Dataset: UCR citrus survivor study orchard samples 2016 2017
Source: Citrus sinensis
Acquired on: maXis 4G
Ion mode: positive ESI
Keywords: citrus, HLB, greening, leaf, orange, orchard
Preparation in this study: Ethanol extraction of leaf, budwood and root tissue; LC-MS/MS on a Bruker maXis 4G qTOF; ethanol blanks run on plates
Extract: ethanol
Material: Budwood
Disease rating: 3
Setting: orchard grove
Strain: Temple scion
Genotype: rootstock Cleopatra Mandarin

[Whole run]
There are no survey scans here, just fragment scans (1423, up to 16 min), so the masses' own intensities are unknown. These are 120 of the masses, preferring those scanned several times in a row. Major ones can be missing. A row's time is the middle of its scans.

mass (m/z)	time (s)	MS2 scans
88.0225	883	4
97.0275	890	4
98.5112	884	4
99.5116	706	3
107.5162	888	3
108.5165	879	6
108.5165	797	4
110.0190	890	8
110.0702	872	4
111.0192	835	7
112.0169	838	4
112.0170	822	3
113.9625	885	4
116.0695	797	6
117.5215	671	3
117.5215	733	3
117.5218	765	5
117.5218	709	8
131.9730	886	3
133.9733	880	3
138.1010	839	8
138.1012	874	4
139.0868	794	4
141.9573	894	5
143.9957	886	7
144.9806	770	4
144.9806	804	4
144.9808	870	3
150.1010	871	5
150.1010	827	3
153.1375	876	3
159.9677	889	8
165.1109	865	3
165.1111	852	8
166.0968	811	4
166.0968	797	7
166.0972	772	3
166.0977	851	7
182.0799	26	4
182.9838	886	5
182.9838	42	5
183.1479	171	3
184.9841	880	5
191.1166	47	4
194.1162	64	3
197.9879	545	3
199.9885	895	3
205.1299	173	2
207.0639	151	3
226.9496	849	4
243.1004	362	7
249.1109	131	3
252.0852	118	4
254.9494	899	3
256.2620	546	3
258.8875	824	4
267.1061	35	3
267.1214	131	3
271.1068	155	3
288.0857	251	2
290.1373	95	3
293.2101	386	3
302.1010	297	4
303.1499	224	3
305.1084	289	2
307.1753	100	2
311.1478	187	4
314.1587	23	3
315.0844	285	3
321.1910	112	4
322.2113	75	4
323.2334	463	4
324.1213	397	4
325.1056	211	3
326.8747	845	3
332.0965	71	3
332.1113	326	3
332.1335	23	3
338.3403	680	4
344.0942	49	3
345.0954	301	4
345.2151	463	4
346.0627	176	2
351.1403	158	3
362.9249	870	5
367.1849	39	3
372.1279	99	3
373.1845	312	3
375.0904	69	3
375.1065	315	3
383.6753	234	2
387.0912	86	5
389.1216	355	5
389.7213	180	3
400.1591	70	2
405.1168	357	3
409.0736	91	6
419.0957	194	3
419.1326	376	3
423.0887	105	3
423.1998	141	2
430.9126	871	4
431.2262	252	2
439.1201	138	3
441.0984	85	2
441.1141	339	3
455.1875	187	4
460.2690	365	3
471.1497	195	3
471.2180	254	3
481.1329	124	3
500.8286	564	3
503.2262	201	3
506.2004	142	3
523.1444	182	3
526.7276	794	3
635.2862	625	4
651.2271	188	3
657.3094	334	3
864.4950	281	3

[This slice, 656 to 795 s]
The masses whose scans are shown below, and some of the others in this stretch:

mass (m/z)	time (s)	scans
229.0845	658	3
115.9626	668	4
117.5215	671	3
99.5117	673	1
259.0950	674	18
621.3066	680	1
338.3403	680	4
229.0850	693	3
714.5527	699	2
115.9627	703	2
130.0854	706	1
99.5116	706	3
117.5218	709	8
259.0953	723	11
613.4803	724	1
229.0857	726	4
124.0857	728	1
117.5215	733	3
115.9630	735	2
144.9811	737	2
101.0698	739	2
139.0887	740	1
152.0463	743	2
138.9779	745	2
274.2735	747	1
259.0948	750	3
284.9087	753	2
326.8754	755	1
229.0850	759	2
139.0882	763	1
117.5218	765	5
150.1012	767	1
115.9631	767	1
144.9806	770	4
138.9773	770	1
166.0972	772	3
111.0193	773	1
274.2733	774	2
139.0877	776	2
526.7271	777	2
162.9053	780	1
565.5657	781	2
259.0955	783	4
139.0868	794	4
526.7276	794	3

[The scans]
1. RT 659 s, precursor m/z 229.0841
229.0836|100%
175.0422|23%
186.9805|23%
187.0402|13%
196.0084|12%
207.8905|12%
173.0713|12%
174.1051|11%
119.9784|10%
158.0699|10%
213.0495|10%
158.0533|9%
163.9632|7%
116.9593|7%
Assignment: Ion formula C14H13O3+; adduct and structure open. This scan alone may not settle the call. Much of the strong signal is not assigned to this ion.

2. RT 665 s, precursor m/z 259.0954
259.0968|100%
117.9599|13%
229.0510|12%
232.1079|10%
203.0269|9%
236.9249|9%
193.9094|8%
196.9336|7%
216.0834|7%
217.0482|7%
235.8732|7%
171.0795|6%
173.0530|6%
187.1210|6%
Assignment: Ion formula C15H15O4+; adduct and structure open. This scan alone may not settle the call.

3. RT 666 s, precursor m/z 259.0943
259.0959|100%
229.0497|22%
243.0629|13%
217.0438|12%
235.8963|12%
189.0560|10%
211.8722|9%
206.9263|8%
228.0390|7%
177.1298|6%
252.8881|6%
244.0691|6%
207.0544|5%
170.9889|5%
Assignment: Ion formula C15H15O4+; adduct and structure open. This scan alone may not settle the call.

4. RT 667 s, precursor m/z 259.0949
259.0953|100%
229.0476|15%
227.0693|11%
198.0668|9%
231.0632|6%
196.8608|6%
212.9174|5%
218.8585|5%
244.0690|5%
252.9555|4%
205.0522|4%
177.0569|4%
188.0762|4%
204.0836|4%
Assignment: Ion formula probably C15H15O4+.

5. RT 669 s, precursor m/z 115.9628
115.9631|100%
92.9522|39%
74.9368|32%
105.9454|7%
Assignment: Likely inorganic or metal-containing ion. This scan alone may not settle the call. Confidence 0.78.

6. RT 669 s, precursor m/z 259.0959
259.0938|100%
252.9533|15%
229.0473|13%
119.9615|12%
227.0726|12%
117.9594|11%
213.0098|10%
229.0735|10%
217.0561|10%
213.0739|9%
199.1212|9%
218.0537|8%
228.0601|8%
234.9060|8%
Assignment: Ion formula C15H15O4+; adduct and structure open. This scan alone may not settle the call.

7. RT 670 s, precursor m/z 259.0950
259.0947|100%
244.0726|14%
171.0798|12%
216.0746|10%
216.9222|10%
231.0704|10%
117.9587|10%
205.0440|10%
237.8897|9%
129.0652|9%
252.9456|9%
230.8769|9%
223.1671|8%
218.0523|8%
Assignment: Ion formula C15H15O4+; adduct and structure open. This scan alone may not settle the call.

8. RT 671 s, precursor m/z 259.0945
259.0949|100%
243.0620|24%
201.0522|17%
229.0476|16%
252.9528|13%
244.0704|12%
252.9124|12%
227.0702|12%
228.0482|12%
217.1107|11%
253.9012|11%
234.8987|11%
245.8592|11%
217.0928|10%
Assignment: Ion formula C15H15O4+; adduct and structure open. This scan alone may not settle the call. Much of the strong signal is not assigned to this ion.

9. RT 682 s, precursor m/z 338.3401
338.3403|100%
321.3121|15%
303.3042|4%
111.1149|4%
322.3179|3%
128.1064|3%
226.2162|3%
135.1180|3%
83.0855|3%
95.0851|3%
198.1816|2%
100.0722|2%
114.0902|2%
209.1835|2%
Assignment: Probably FA 22:1 amide, C22H43NO, as [M+H]+. Confidence 0.75.
Annotated peaks: m/z 83.0855 C6H11+ | m/z 95.0851 C7H11+ | m/z 114.0902 C6H12NO+ | m/z 128.1064 C7H14NO+ | m/z 135.1180 C10H15+ | m/z 226.2162 C14H28NO+ | m/z 303.3042 C22H39+ | m/z 321.3121 C22H41O+ | m/z 338.3403 precursor

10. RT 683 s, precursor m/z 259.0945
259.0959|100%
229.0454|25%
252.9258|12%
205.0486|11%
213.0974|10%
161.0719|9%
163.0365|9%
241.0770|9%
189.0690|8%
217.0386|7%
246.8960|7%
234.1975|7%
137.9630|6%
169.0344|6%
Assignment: Ion formula C15H15O4+; adduct and structure open. This scan alone may not settle the call.

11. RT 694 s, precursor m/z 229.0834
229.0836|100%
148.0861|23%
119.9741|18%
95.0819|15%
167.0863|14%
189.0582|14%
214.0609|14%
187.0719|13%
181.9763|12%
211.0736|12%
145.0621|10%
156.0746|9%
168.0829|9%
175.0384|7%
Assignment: Precursor loses H2O to 211.0736, C2H2O to 187.0719. No confident formula. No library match.

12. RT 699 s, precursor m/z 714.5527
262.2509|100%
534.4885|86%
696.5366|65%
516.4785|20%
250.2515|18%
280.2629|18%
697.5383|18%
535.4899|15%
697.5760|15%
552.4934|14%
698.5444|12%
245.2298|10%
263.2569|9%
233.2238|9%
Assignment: Tentatively the lipid HexCer 34:2;O3 (C40H75NO9, [M+H]+). Confidence 0.58.
Annotated peaks: m/z 250.2515 C17H32N+ | m/z 262.2509 C18H32N+ | m/z 280.2629 C18H34NO+ | m/z 516.4785 C34H62NO2+ | m/z 534.4885 C34H64NO3+ | m/z 552.4934 C34H66NO4+ | m/z 696.5366 C40H74NO8+

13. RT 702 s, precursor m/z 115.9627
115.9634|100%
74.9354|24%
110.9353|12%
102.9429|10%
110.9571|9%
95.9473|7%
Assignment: Likely inorganic or metal-containing ion. This scan alone may not settle the call. Confidence 0.57.

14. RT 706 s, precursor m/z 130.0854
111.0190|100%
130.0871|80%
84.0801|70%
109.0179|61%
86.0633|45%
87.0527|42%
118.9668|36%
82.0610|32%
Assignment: C6H12NO2+; most likely C6H11NO2 as [M+H]+. No structure assigned.

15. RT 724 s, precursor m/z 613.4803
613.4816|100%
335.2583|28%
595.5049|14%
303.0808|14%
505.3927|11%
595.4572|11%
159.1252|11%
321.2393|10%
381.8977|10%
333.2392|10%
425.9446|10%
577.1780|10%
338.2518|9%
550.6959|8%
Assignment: Ion formula probably C39H65O5+.

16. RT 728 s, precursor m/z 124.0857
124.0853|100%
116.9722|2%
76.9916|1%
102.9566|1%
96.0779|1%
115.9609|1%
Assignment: Ion formula C6H10N3+; adduct and structure open. This scan alone may not settle the call.

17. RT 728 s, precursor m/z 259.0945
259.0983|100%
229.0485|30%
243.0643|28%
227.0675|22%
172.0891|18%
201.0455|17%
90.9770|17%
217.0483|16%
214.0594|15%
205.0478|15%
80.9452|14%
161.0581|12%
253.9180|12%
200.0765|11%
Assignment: Ion formula C15H15O4+; adduct and structure open. This scan alone may not settle the call.

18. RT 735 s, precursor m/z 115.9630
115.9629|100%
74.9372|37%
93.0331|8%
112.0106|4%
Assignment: Likely inorganic or metal-containing ion. This scan alone may not settle the call. Confidence 0.77.

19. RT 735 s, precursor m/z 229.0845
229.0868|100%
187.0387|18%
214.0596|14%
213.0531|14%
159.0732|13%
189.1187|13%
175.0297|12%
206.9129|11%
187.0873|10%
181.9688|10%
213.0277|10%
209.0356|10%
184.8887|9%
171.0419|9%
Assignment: Ion formula C14H13O3+; adduct and structure open. This scan alone may not settle the call.

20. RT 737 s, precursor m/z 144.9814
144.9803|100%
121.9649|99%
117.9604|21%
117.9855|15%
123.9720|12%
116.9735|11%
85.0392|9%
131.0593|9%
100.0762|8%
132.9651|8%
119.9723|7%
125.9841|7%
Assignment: Ion formula probably C2H7ClO3P+. This scan alone may not settle the call. Much of the strong signal is not assigned to this ion.

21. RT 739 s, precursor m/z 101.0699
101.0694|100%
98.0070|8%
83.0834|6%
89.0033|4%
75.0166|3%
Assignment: Ion formula probably C4H9N2O+. This scan alone may not settle the call.

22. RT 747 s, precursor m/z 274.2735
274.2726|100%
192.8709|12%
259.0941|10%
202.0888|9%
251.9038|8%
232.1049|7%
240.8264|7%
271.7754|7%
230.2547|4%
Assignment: Ion formula probably C16H36NO2+.

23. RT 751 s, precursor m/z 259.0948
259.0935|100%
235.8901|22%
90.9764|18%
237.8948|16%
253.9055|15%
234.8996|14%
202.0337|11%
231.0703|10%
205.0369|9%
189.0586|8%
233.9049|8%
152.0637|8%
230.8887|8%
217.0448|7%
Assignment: Ion formula probably C15H15O4+. This scan alone may not settle the call.

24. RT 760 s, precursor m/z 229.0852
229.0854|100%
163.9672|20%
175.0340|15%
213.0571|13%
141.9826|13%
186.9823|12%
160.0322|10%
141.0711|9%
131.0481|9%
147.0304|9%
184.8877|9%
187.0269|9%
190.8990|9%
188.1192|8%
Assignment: Ion formula C14H13O3+; adduct and structure open. This scan alone may not settle the call.

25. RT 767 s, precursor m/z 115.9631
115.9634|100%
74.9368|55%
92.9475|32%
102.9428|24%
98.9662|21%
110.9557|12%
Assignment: Likely inorganic or metal-containing ion. This scan alone may not settle the call. Confidence 0.75.

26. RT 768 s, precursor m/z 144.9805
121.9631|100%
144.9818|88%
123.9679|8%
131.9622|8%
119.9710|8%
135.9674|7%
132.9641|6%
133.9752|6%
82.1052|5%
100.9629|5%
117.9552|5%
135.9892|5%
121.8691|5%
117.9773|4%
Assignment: Likely inorganic or metal-containing ion. Confidence 0.80.

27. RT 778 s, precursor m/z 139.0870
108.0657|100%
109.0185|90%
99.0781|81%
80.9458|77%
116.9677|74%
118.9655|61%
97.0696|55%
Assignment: Ion formula probably C7H11N2O+. This scan alone may not settle the call.

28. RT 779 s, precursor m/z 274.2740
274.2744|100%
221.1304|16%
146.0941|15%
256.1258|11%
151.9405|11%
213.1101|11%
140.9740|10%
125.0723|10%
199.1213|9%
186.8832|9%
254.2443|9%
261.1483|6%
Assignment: Ion formula probably C16H36NO2+.

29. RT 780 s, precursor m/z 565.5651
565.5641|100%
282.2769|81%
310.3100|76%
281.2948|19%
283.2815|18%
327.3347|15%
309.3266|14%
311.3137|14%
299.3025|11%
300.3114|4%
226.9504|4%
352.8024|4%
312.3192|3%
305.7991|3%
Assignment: [M+H]+ of C36H72N2O2; probably N-[2-(hexadecanoylamino)ethyl]octadecanamide, CCCCCCCCCCCCCCCCCC(=O)NCCNC(=O)CCCCCCCCCCCCCCC or a near isomer. Confidence 0.72.
Annotated peaks: m/z 281.2948 C18H37N2+ | m/z 282.2769 C18H36NO+ | m/z 309.3266 C20H41N2+ | m/z 310.3100 C20H40NO+ | m/z 327.3347 C20H43N2O+ | m/z 565.5641 precursor

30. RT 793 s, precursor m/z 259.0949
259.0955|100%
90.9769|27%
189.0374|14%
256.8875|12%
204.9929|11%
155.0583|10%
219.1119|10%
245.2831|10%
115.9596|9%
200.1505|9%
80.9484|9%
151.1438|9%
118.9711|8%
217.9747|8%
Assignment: Ion formula C15H15O4+; adduct and structure open. This scan alone may not settle the call.

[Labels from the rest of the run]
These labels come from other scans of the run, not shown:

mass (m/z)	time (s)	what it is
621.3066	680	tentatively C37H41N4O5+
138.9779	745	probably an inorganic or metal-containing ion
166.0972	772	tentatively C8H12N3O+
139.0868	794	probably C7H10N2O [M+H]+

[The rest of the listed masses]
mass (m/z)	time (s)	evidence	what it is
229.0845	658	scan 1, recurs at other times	probably C14H13O3+ (the spectrum may be mixed) (perhaps background, or a peak's tail)
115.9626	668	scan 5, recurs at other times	probably an inorganic or metal-containing ion (perhaps background, or a peak's tail)
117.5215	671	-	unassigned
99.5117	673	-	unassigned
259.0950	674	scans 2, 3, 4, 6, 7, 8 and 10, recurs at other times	probably C15H15O4+ (perhaps background, or a peak's tail)
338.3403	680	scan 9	likely FA 22:1 amide, C22H43NO [M+H]+, usually a lab contaminant
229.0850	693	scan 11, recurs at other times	unassigned (perhaps background, or a peak's tail)
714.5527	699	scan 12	tentatively HexCer 34:2;O3, C40H75NO9 [M+H]+
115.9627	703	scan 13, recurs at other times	probably an inorganic or metal-containing ion (perhaps background, or a peak's tail)
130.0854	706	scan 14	probably C6H11NO2 [M+H]+
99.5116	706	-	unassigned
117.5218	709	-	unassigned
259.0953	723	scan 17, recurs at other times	probably C15H15O4+ (perhaps background, or a peak's tail)
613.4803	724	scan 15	tentatively C39H65O5+
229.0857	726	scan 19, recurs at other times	probably C14H13O3+ (perhaps background, or a peak's tail)
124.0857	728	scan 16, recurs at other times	probably C6H10N3+ (perhaps background, or a peak's tail)
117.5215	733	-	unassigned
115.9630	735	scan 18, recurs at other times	probably an inorganic or metal-containing ion (perhaps background, or a peak's tail)
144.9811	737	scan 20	tentatively C2H7ClO3P+ (the spectrum may be mixed)
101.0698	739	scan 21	tentatively C4H9N2O+
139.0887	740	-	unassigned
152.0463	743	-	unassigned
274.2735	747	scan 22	tentatively C16H36NO2+
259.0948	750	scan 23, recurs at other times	tentatively C15H15O4+ (perhaps background, or a peak's tail)
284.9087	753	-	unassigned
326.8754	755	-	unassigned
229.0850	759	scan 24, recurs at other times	probably C14H13O3+ (perhaps background, or a peak's tail)
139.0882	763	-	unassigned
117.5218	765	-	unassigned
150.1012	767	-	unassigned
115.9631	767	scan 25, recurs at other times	probably an inorganic or metal-containing ion (perhaps background, or a peak's tail)
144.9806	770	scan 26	probably an inorganic or metal-containing ion
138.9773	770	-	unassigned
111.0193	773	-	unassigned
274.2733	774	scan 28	tentatively C16H36NO2+
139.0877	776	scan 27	tentatively C7H11N2O+
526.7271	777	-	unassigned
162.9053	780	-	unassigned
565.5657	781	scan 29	likely N-[2-(hexadecanoylamino)ethyl]octadecanamide or an isomer, C36H72N2O2 [M+H]+, usually a lab contaminant
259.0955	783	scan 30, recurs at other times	probably C15H15O4+ (perhaps background, or a peak's tail)
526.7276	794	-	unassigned